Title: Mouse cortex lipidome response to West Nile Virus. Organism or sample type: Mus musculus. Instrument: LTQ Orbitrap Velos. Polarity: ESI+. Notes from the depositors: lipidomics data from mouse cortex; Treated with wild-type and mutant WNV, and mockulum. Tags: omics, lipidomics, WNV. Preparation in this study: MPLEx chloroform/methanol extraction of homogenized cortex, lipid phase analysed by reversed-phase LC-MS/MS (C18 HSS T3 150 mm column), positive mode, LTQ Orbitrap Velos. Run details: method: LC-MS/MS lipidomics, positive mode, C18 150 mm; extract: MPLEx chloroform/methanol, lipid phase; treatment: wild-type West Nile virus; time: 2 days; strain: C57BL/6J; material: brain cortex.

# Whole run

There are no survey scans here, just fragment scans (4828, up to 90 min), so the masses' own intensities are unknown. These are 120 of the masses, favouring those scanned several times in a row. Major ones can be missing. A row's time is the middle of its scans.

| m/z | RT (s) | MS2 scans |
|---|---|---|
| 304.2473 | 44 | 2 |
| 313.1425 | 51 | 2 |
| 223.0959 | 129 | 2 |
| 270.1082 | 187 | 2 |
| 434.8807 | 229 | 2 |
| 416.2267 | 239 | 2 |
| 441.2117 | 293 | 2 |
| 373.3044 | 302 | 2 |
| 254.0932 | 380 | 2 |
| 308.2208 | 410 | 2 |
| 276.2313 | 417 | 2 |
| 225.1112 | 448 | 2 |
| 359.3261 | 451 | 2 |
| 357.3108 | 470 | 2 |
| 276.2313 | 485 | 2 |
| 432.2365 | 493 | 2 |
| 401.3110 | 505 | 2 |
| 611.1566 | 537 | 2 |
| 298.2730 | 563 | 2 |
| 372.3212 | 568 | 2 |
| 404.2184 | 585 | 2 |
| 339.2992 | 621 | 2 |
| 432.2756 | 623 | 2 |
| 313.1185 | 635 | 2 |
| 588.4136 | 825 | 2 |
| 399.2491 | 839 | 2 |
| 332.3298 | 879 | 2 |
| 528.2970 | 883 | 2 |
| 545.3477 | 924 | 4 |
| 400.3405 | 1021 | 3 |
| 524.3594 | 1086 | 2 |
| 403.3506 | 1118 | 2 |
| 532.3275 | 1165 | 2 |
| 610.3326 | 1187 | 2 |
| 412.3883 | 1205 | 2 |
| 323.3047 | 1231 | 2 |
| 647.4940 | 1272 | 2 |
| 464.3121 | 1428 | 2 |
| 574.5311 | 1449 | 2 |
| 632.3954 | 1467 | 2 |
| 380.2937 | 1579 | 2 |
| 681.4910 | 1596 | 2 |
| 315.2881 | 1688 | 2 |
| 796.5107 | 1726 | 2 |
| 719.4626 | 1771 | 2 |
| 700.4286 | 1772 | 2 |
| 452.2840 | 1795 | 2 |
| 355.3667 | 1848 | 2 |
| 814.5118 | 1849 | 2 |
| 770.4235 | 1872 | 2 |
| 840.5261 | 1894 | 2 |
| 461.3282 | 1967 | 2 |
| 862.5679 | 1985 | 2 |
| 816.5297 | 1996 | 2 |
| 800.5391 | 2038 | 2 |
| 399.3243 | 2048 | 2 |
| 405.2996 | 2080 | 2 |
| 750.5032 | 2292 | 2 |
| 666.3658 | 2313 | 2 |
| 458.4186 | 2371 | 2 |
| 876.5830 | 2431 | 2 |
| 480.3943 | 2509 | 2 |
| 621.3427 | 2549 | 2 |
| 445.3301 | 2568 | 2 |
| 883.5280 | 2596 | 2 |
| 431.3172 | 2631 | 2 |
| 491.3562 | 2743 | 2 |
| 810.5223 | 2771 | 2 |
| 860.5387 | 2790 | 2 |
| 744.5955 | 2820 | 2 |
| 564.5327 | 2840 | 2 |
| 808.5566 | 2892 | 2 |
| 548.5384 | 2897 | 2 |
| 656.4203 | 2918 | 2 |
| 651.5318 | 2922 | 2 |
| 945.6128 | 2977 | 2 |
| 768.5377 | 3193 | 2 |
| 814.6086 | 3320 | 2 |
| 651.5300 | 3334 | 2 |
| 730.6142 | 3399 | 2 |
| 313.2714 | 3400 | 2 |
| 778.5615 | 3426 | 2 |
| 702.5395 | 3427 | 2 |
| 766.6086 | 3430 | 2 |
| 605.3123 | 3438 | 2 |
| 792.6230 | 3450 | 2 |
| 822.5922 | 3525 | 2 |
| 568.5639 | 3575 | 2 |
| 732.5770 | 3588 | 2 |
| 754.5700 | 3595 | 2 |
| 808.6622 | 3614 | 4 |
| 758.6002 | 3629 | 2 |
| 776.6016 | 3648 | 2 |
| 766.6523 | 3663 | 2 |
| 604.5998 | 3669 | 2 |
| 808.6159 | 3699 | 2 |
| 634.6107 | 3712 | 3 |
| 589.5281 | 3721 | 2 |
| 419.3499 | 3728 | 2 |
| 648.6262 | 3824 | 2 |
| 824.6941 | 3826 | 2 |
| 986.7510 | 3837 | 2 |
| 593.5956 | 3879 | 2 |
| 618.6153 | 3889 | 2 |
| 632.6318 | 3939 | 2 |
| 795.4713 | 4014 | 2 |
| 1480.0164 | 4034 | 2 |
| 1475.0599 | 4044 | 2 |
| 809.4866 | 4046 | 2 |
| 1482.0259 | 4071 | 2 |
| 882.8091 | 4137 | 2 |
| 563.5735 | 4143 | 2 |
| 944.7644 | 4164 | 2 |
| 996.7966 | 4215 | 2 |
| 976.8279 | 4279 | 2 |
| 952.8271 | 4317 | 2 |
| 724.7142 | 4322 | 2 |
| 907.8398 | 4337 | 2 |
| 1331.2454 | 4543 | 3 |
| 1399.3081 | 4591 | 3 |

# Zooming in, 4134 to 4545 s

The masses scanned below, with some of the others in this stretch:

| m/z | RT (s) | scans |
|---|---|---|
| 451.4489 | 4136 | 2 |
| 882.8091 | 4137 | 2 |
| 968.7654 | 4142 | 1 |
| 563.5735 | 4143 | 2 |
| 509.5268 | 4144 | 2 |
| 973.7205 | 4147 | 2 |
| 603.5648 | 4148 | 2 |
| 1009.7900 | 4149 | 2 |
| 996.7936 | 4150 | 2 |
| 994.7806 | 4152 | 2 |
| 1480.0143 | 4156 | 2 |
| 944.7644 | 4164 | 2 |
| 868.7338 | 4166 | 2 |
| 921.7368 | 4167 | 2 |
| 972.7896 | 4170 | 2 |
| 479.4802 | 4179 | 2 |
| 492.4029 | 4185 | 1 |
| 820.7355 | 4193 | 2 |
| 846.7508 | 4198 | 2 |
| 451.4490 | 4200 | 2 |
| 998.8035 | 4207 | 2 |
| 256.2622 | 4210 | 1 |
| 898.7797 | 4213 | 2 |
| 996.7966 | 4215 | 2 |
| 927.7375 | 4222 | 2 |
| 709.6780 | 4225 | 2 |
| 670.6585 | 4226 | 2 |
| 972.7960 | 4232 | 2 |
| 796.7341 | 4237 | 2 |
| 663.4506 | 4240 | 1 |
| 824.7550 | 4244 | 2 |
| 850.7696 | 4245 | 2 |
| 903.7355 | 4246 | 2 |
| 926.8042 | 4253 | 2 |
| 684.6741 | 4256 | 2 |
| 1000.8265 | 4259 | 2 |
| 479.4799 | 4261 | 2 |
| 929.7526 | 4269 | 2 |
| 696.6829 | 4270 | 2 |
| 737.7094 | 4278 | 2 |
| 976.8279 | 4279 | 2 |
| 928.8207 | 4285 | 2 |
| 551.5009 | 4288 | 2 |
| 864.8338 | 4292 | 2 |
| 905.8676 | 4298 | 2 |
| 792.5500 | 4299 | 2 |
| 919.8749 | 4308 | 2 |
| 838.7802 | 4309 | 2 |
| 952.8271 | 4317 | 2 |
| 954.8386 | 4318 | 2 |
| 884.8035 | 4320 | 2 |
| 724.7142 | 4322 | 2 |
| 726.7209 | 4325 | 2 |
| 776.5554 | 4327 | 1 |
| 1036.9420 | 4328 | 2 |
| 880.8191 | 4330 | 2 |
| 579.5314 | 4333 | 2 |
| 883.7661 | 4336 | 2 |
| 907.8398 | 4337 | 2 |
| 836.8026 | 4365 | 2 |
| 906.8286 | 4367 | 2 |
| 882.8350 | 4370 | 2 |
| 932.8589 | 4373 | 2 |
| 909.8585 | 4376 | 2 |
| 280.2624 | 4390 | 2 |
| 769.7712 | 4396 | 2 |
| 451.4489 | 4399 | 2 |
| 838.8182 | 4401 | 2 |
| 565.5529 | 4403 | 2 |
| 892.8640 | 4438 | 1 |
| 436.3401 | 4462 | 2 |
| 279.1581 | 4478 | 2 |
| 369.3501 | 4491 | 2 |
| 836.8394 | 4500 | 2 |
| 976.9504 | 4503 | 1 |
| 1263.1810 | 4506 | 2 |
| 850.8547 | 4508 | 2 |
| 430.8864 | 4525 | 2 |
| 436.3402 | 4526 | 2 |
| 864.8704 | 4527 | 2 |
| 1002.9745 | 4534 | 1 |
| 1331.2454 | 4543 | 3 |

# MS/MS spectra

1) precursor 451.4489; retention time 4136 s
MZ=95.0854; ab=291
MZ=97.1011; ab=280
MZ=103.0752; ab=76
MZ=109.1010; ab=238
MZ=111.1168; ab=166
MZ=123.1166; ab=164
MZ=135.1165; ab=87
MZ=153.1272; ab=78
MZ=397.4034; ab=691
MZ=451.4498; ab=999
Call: Precursor ion composition C30H59O2+; no structure assigned.
Fragment ions:
  95.0854: C7H11+
  97.1011: C7H13+
  103.0752: C5H11O2+
  109.1010: C8H13+
  111.1168: C8H15+
  123.1166: C9H15+
  135.1165: C10H15+
  153.1272: C10H17O+
  397.4034: C26H53O2+ (C4H6 lost)
  451.4498: precursor

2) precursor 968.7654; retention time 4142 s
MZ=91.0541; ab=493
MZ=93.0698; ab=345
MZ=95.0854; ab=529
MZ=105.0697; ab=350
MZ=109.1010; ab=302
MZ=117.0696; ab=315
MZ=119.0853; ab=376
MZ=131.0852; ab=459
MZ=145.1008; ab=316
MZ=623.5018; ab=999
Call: triacylglycerol; TG 60:12; C63H98O6; [M+NH4]+. Sum composition; the individual chains are not resolved.
Fragment ions:
  91.0541: C7H7+
  93.0698: C7H9+
  95.0854: C7H11+
  105.0697: C8H9+
  109.1010: C8H13+
  117.0696: C9H9+
  119.0853: C9H11+
  131.0852: C10H11+
  145.1008: C11H13+
  623.5018: C41H67O4+

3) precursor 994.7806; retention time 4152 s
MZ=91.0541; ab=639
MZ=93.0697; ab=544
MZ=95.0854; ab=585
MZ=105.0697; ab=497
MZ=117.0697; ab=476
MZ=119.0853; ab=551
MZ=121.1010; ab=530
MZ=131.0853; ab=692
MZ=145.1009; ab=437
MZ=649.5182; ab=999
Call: Lipid: TG 62:13 (C65H100O6, [M+NH4]+). Sum composition; the individual chains are not resolved.
Fragment ions:
  91.0541: C7H7+
  93.0697: C7H9+
  95.0854: C7H11+
  105.0697: C8H9+
  117.0697: C9H9+
  119.0853: C9H11+
  121.1010: C9H13+
  131.0853: C10H11+
  145.1009: C11H13+
  649.5182: C43H69O4+

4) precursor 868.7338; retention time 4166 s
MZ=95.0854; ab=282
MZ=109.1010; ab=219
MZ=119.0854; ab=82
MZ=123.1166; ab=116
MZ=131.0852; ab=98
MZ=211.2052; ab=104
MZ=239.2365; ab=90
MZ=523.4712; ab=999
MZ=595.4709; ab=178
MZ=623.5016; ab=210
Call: triacylglycerol; TG 52:6; C55H94O6; [M+NH4]+. Only the total of carbons and double bonds is known.
Fragment ions:
  95.0854: C7H11+
  109.1010: C8H13+
  119.0854: C9H11+
  123.1166: C9H15+
  131.0852: C10H11+
  211.2052: C14H27O+
  239.2365: C16H31O+
  523.4712: C33H63O4+
  595.4709: C39H63O4+
  623.5016: C41H67O4+

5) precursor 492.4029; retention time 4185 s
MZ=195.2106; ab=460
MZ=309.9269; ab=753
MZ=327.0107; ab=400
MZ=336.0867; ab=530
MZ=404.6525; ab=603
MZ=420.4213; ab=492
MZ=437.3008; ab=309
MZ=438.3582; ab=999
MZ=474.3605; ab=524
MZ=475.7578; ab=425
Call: Best ion formula, uncertain: C30H54NO4+.

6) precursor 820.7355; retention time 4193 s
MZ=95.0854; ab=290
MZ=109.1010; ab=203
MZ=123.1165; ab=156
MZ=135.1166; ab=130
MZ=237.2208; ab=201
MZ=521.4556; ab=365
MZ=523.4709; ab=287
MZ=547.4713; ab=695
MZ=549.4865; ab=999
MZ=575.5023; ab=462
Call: triacylglycerol; TG 48:2; C51H94O6; [M+NH4]+. Only the total of carbons and double bonds is known.
Fragment ions:
  95.0854: C7H11+
  109.1010: C8H13+
  123.1165: C9H15+
  135.1166: C10H15+
  237.2208: C16H29O+
  521.4556: C33H61O4+
  523.4709: C33H63O4+
  547.4713: C35H63O4+
  549.4865: C35H65O4+
  575.5023: C37H67O4+

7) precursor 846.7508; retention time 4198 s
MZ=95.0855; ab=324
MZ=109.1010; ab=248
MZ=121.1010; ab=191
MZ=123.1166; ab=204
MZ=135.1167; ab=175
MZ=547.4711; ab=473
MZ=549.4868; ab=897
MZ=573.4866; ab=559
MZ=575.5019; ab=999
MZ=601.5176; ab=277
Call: [M+NH4]+ of TG 50:3, C53H96O6 (rule-based lipid annotation). Sum composition; the individual chains are not resolved.
Fragment ions:
  95.0855: C7H11+
  109.1010: C8H13+
  121.1010: C9H13+
  123.1166: C9H15+
  135.1167: C10H15+
  547.4711: C35H63O4+
  549.4868: C35H65O4+
  573.4866: C37H65O4+
  575.5019: C37H67O4+
  601.5176: C39H69O4+

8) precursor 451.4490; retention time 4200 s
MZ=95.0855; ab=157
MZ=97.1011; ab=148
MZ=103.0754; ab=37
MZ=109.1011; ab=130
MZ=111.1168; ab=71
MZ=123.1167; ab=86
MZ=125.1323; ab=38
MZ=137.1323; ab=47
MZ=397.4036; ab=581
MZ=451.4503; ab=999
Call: Level 4: C30H59O2+.
Fragment ions:
  95.0855: C7H11+
  97.1011: C7H13+
  103.0754: C5H11O2+
  109.1011: C8H13+
  111.1168: C8H15+
  123.1167: C9H15+
  125.1323: C9H17+
  137.1323: C10H17+
  397.4036: C26H53O2+ (C4H6 lost)
  451.4503: precursor

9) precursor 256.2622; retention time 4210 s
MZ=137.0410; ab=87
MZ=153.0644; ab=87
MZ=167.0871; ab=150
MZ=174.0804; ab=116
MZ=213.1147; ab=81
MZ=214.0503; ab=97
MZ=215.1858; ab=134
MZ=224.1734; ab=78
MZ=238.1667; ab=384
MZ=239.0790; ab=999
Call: Best ion formula, uncertain: C16H34NO+.

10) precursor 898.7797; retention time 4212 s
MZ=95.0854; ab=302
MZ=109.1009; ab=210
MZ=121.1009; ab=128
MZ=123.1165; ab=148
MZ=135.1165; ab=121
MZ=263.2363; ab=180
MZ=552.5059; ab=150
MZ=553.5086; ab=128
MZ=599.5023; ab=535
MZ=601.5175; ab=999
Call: triacylglycerol; TG 54:5; C57H100O6; [M+NH4]+.
Fragment ions:
  95.0854: C7H11+
  109.1009: C8H13+
  121.1009: C9H13+
  123.1165: C9H15+
  135.1165: C10H15+
  263.2363: C18H31O+
  599.5023: C39H67O4+
  601.5175: C39H69O4+

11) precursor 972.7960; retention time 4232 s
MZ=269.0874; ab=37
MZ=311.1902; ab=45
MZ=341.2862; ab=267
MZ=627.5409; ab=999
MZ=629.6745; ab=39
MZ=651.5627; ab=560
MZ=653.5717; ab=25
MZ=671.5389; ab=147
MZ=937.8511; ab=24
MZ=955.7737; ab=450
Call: Ion formula C63H106NO6+; adduct and structure open.
Fragment ions:
  671.5389: C46H71O3+
  955.7737: C63H103O6+ (NH3 lost)

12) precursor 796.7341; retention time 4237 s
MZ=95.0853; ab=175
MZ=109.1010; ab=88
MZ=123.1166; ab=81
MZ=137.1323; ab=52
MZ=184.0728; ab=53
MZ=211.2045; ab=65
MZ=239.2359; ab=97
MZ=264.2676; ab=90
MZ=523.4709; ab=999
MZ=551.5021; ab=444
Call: Level 3: TG 46:0 | C49H94O6 | [M+NH4]+.
Fragment ions:
  95.0853: C7H11+
  109.1010: C8H13+
  123.1166: C9H15+
  137.1323: C10H17+
  211.2045: C14H27O+
  239.2359: C16H31O+
  264.2676: C18H34N+
  523.4709: C33H63O4+
  551.5021: C35H67O4+

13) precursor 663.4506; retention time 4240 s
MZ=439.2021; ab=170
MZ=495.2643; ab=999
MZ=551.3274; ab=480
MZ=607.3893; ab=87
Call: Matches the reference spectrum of Tris(2,4-di-tert-butylphenyl)phosphate. Formula C42H63O4P, ion [M+H]+, structure CC(C)(C)c1ccc(OP(=O)(Oc2ccc(C(C)(C)C)cc2C(C)(C)C)Oc2ccc(C(C)(C)C)cc2C(C)(C)C)c(C(C)(C)C)c1.
Fragment ions:
  439.2021: C26H32O4P+
  495.2643: C30H40O4P+
  551.3274: C34H48O4P+
  607.3893: C38H56O4P+ (C4H8 lost)

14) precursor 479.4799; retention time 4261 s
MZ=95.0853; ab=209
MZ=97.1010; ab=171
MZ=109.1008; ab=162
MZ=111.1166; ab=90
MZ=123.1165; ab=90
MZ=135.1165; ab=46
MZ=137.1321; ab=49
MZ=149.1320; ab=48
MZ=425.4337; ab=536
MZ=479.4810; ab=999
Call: Best ion formula, uncertain: C32H63O2+.
Fragment ions:
  95.0853: C7H11+
  97.1010: C7H13+
  109.1008: C8H13+
  111.1166: C8H15+
  123.1165: C9H15+
  135.1165: C10H15+
  137.1321: C10H17+
  149.1320: C11H17+
  425.4337: C28H57O2+ (C4H6 lost)
  479.4810: precursor

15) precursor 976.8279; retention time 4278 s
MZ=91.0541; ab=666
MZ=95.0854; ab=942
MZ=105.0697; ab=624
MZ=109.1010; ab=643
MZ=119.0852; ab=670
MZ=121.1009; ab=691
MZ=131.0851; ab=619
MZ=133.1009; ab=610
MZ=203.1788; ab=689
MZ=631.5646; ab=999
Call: Lipid: TG 60:8 (C63H106O6, [M+NH4]+). Only the total of carbons and double bonds is known.
Fragment ions:
  91.0541: C7H7+
  95.0854: C7H11+
  105.0697: C8H9+
  109.1010: C8H13+
  119.0852: C9H11+
  121.1009: C9H13+
  131.0851: C10H11+
  133.1009: C10H13+
  203.1788: C15H23+
  631.5646: C41H75O4+

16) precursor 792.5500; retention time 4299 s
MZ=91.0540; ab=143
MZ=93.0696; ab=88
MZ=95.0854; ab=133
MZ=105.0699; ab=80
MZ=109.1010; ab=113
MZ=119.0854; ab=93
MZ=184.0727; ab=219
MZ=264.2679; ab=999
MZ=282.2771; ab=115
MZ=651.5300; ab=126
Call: Ion formula C45H79NO8P+; adduct and structure open. Likely class: Glycerophospholipids.
Fragment ions:
  91.0540: C7H7+
  93.0696: C7H9+
  95.0854: C7H11+
  105.0699: C8H9+
  109.1010: C8H13+
  119.0854: C9H11+
  184.0727: C5H15NO4P+
  264.2679: C18H34N+

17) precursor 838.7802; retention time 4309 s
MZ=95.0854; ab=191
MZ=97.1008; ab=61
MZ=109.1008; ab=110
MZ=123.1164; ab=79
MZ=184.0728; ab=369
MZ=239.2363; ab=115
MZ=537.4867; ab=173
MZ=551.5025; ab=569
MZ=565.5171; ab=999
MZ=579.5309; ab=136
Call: Level 3: TG 49:0 | C52H100O6 | [M+NH4]+.
Fragment ions:
  95.0854: C7H11+
  97.1008: C7H13+
  109.1008: C8H13+
  123.1164: C9H15+
  239.2363: C16H31O+
  537.4867: C34H65O4+
  551.5025: C35H67O4+
  565.5171: C36H69O4+
  579.5309: C37H71O4+

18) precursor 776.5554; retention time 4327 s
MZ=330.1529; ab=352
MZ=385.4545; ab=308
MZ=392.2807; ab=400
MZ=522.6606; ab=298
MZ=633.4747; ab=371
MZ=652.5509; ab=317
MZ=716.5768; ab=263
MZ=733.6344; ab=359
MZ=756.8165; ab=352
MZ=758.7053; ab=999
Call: Best ion formula, uncertain: C45H79NO7P+.

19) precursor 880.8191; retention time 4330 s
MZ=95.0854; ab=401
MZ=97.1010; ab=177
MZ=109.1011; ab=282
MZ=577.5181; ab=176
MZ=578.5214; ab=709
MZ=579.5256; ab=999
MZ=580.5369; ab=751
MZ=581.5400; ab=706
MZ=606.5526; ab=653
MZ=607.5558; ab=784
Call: Small ions: 109.1011 C8H13+, 97.1010 C7H13+, 95.0854 C7H11+.

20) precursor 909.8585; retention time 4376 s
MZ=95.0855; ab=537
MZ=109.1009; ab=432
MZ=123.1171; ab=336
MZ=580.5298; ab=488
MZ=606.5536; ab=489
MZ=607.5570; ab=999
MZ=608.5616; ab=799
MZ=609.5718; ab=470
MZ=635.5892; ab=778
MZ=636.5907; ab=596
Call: Small ions: 123.1171 C9H15+, 109.1009 C8H13+, 95.0855 C7H11+.

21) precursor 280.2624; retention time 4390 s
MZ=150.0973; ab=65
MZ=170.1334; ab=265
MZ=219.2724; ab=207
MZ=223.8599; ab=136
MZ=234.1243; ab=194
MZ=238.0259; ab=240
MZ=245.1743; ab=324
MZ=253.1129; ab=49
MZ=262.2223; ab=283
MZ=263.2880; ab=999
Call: Best ion formula, uncertain: C18H34NO+. Some main peaks are unassigned, so the spectrum may be mixed.

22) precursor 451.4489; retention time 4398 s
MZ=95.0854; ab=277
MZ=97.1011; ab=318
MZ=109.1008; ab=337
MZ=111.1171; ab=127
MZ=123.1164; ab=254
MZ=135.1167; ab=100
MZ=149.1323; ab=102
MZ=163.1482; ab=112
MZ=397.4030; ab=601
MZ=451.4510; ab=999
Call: Ion formula C30H59O2+; adduct and structure open. This scan alone may not settle the call.
Fragment ions:
  95.0854: C7H11+
  97.1011: C7H13+
  109.1008: C8H13+
  111.1171: C8H15+
  123.1164: C9H15+
  135.1167: C10H15+
  149.1323: C11H17+
  163.1482: C12H19+
  397.4030: C26H53O2+ (C4H6 lost)
  451.4510: precursor
Chance of each structure for C30H58O2 [M+H]+:
  Cetyl myristoleate, CCCCC=CCCCCCCCC(=O)OCCCCCCCCCCCCCCCC, p=14%
  none of these, p=86%

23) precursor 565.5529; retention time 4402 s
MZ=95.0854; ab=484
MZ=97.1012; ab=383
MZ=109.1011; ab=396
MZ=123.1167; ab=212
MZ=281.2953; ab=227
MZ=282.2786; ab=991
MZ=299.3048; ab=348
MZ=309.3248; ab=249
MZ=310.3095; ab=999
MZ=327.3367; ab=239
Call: Best ion formula, uncertain: C37H73O3+. This scan alone may not settle the call.

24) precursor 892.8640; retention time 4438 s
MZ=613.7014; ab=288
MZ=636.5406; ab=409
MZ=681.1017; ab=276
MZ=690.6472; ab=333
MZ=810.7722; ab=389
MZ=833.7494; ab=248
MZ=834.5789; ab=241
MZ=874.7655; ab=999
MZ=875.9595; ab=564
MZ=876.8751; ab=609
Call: Best ion formula, uncertain: C57H114NO5+.

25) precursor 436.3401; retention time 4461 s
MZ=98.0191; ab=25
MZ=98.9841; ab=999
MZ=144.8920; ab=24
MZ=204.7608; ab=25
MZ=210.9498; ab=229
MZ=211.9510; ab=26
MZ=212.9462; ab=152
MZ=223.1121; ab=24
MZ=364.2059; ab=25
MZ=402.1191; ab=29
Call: Best ion formula, uncertain: C26H46NO4+. This scan alone may not settle the call. Some main peaks are unassigned, so the spectrum may be mixed.

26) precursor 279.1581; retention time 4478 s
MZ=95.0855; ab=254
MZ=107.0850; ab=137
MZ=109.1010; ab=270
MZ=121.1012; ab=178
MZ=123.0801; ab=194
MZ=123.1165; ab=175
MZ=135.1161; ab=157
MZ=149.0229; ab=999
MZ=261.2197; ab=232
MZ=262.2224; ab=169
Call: Ion C16H23O4+, likely [M+H]+ of C16H22O4; structure open.
Fragment ions:
  95.0855: C7H11+
  107.0850: C8H11+
  109.1010: C8H13+
  121.1012: C9H13+
  123.0801: C8H11O+
  123.1165: C9H15+
  135.1161: C10H15+
  149.0229: C8H5O3+

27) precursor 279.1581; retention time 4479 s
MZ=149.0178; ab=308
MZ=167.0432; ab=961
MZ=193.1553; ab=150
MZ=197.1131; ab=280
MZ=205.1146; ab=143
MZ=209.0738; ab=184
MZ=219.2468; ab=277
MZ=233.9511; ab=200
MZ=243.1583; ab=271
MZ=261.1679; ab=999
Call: Ion formula C16H23O4+; adduct and structure open. This scan alone may not settle the call. Some main peaks are unassigned, so the spectrum may be mixed.

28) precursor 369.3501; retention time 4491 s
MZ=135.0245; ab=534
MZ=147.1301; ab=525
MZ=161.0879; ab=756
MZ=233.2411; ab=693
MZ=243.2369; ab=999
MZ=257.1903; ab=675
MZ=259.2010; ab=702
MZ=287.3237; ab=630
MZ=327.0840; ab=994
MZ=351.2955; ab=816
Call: Ion formula C27H45+; adduct and structure open. This scan alone may not settle the call. Some main peaks are unassigned, so the spectrum may be mixed.

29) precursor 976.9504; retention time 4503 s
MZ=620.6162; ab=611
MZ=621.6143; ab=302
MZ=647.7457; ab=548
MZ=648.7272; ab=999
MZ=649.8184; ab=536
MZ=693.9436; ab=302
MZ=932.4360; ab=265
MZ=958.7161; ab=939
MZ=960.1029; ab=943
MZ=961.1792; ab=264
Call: Best ion formula, uncertain: C63H124NO5+. What was isolated is the M+2 isotope of that ion.

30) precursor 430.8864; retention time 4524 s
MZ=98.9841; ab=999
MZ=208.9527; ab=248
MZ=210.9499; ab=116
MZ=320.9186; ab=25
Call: Likely inorganic or metal-containing ion.

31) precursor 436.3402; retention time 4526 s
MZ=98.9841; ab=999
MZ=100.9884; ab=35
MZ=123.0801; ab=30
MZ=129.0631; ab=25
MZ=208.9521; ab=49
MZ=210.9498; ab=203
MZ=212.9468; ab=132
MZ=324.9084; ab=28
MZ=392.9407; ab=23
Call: Best ion formula, uncertain: C26H46NO4+. This scan alone may not settle the call. Some main peaks are unassigned, so the spectrum may be mixed.

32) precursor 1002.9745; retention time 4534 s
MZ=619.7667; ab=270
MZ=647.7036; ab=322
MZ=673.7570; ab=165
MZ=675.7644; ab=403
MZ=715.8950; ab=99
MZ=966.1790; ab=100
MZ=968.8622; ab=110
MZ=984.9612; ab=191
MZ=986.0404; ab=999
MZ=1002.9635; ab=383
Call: Best ion formula, uncertain: C65H128NO5+.

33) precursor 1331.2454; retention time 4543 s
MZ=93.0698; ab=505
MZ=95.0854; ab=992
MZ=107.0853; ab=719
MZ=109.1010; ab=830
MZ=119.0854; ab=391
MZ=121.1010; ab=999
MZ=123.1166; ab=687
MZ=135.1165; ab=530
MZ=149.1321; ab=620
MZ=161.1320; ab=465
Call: Small ions: 161.1320 C12H17+, 149.1321 C11H17+, 135.1165 C10H15+, 123.1166 C9H15+, 121.1010 C9H13+, 119.0854 C9H11+, 109.1010 C8H13+, 107.0853 C8H11+, 95.0854 C7H11+, 93.0698 C7H9+.

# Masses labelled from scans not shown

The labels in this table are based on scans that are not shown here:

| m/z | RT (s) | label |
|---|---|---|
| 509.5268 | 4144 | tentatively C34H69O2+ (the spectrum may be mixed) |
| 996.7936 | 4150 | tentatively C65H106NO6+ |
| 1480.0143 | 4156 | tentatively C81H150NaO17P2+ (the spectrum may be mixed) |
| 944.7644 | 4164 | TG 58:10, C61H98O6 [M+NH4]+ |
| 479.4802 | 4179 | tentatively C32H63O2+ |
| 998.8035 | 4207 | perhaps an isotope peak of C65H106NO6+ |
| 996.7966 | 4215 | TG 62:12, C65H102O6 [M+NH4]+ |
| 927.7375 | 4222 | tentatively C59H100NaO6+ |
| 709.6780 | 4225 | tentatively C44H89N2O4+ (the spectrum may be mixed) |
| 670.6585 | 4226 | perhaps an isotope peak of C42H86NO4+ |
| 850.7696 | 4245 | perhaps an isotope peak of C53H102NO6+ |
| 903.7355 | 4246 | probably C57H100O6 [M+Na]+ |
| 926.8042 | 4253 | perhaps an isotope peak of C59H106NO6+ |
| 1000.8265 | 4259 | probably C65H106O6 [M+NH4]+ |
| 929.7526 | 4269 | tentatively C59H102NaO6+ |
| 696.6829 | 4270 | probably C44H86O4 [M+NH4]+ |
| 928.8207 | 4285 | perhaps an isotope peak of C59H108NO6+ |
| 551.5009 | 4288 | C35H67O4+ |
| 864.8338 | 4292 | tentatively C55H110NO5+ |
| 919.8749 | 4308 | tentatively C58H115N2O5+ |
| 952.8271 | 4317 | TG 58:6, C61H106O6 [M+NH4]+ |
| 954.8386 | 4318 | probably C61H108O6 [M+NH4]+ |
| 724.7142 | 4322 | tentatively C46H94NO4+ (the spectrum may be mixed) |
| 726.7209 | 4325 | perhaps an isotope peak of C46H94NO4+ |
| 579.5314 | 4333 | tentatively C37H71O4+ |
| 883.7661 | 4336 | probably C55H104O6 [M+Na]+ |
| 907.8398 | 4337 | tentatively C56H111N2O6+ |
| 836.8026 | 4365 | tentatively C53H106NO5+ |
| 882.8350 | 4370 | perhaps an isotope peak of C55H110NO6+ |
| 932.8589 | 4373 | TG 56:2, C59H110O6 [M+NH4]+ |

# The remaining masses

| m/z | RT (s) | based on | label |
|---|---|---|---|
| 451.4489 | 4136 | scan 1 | C30H59O2+ |
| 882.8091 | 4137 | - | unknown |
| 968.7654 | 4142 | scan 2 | TG 60:12, C63H98O6 [M+NH4]+ |
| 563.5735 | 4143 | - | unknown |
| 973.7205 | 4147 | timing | probably [M+Na]+ of the molecule that gives 968.7654 (TG 60:12) |
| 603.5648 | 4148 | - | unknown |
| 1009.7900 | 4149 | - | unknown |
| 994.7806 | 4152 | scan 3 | TG 62:13, C65H100O6 [M+NH4]+ |
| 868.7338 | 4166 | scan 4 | TG 52:6, C55H94O6 [M+NH4]+ |
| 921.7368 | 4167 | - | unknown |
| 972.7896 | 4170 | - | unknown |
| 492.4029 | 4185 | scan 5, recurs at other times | tentatively C30H54NO4+ (perhaps background, or a peak's tail) |
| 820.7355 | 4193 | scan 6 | TG 48:2, C51H94O6 [M+NH4]+ |
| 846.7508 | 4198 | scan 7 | TG 50:3, C53H96O6 [M+NH4]+ |
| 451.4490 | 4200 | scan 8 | C30H59O2+ |
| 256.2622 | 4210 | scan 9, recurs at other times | tentatively C16H34NO+ (perhaps background, or a peak's tail) |
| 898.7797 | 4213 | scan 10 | TG 54:5, C57H100O6 [M+NH4]+ |
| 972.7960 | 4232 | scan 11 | C63H106NO6+ |
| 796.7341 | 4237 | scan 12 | TG 46:0, C49H94O6 [M+NH4]+ |
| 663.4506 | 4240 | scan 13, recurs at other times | putatively Tris(2,4-di-tert-butylphenyl)phosphate, C42H63O4P [M+H]+, usually a lab contaminant (perhaps background, or a peak's tail) |
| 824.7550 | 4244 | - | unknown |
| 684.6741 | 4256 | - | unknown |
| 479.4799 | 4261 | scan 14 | tentatively C32H63O2+ |
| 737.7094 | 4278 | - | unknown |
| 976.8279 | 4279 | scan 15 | TG 60:8, C63H106O6 [M+NH4]+ |
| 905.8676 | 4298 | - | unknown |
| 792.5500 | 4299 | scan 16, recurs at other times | C45H79NO8P+ (perhaps background, or a peak's tail) |
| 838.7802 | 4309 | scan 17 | TG 49:0, C52H100O6 [M+NH4]+ |
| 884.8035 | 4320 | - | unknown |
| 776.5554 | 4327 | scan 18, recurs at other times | tentatively C45H79NO7P+ (perhaps background, or a peak's tail) |
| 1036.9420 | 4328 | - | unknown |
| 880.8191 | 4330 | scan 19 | unknown |
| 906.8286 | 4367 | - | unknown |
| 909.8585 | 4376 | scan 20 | unknown |
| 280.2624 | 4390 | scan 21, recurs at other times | tentatively C18H34NO+ (the spectrum may be mixed) (perhaps background, or a peak's tail) |
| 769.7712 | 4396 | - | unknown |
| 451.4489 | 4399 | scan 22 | probably C30H59O2+ |
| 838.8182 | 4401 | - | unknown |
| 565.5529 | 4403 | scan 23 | tentatively C37H73O3+ |
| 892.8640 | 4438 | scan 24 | tentatively C57H114NO5+ |
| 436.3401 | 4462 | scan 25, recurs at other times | tentatively C26H46NO4+ (the spectrum may be mixed) (perhaps background, or a peak's tail) |
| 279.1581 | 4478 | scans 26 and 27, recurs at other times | probably C16H22O4 [M+H]+ (perhaps background, or a peak's tail) |
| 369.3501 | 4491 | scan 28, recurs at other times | probably C27H45+ (the spectrum may be mixed) (perhaps background, or a peak's tail) |
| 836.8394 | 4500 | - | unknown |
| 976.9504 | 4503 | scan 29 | perhaps an isotope peak of C63H124NO5+ |
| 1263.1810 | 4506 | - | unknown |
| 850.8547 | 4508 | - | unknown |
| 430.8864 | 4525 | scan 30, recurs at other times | probably an inorganic or metal-containing ion (perhaps background, or a peak's tail) |
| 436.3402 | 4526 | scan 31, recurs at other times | tentatively C26H46NO4+ (the spectrum may be mixed) (perhaps background, or a peak's tail) |
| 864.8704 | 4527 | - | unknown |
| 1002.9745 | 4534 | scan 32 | tentatively C65H128NO5+ |
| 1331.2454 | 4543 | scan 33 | unknown |

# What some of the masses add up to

- At 4142 s, 2 masses probably come from one molecule, TG 60:12 (C63H98O6): 968.7654 [M+NH4]+ and 973.7205 [M+Na]+.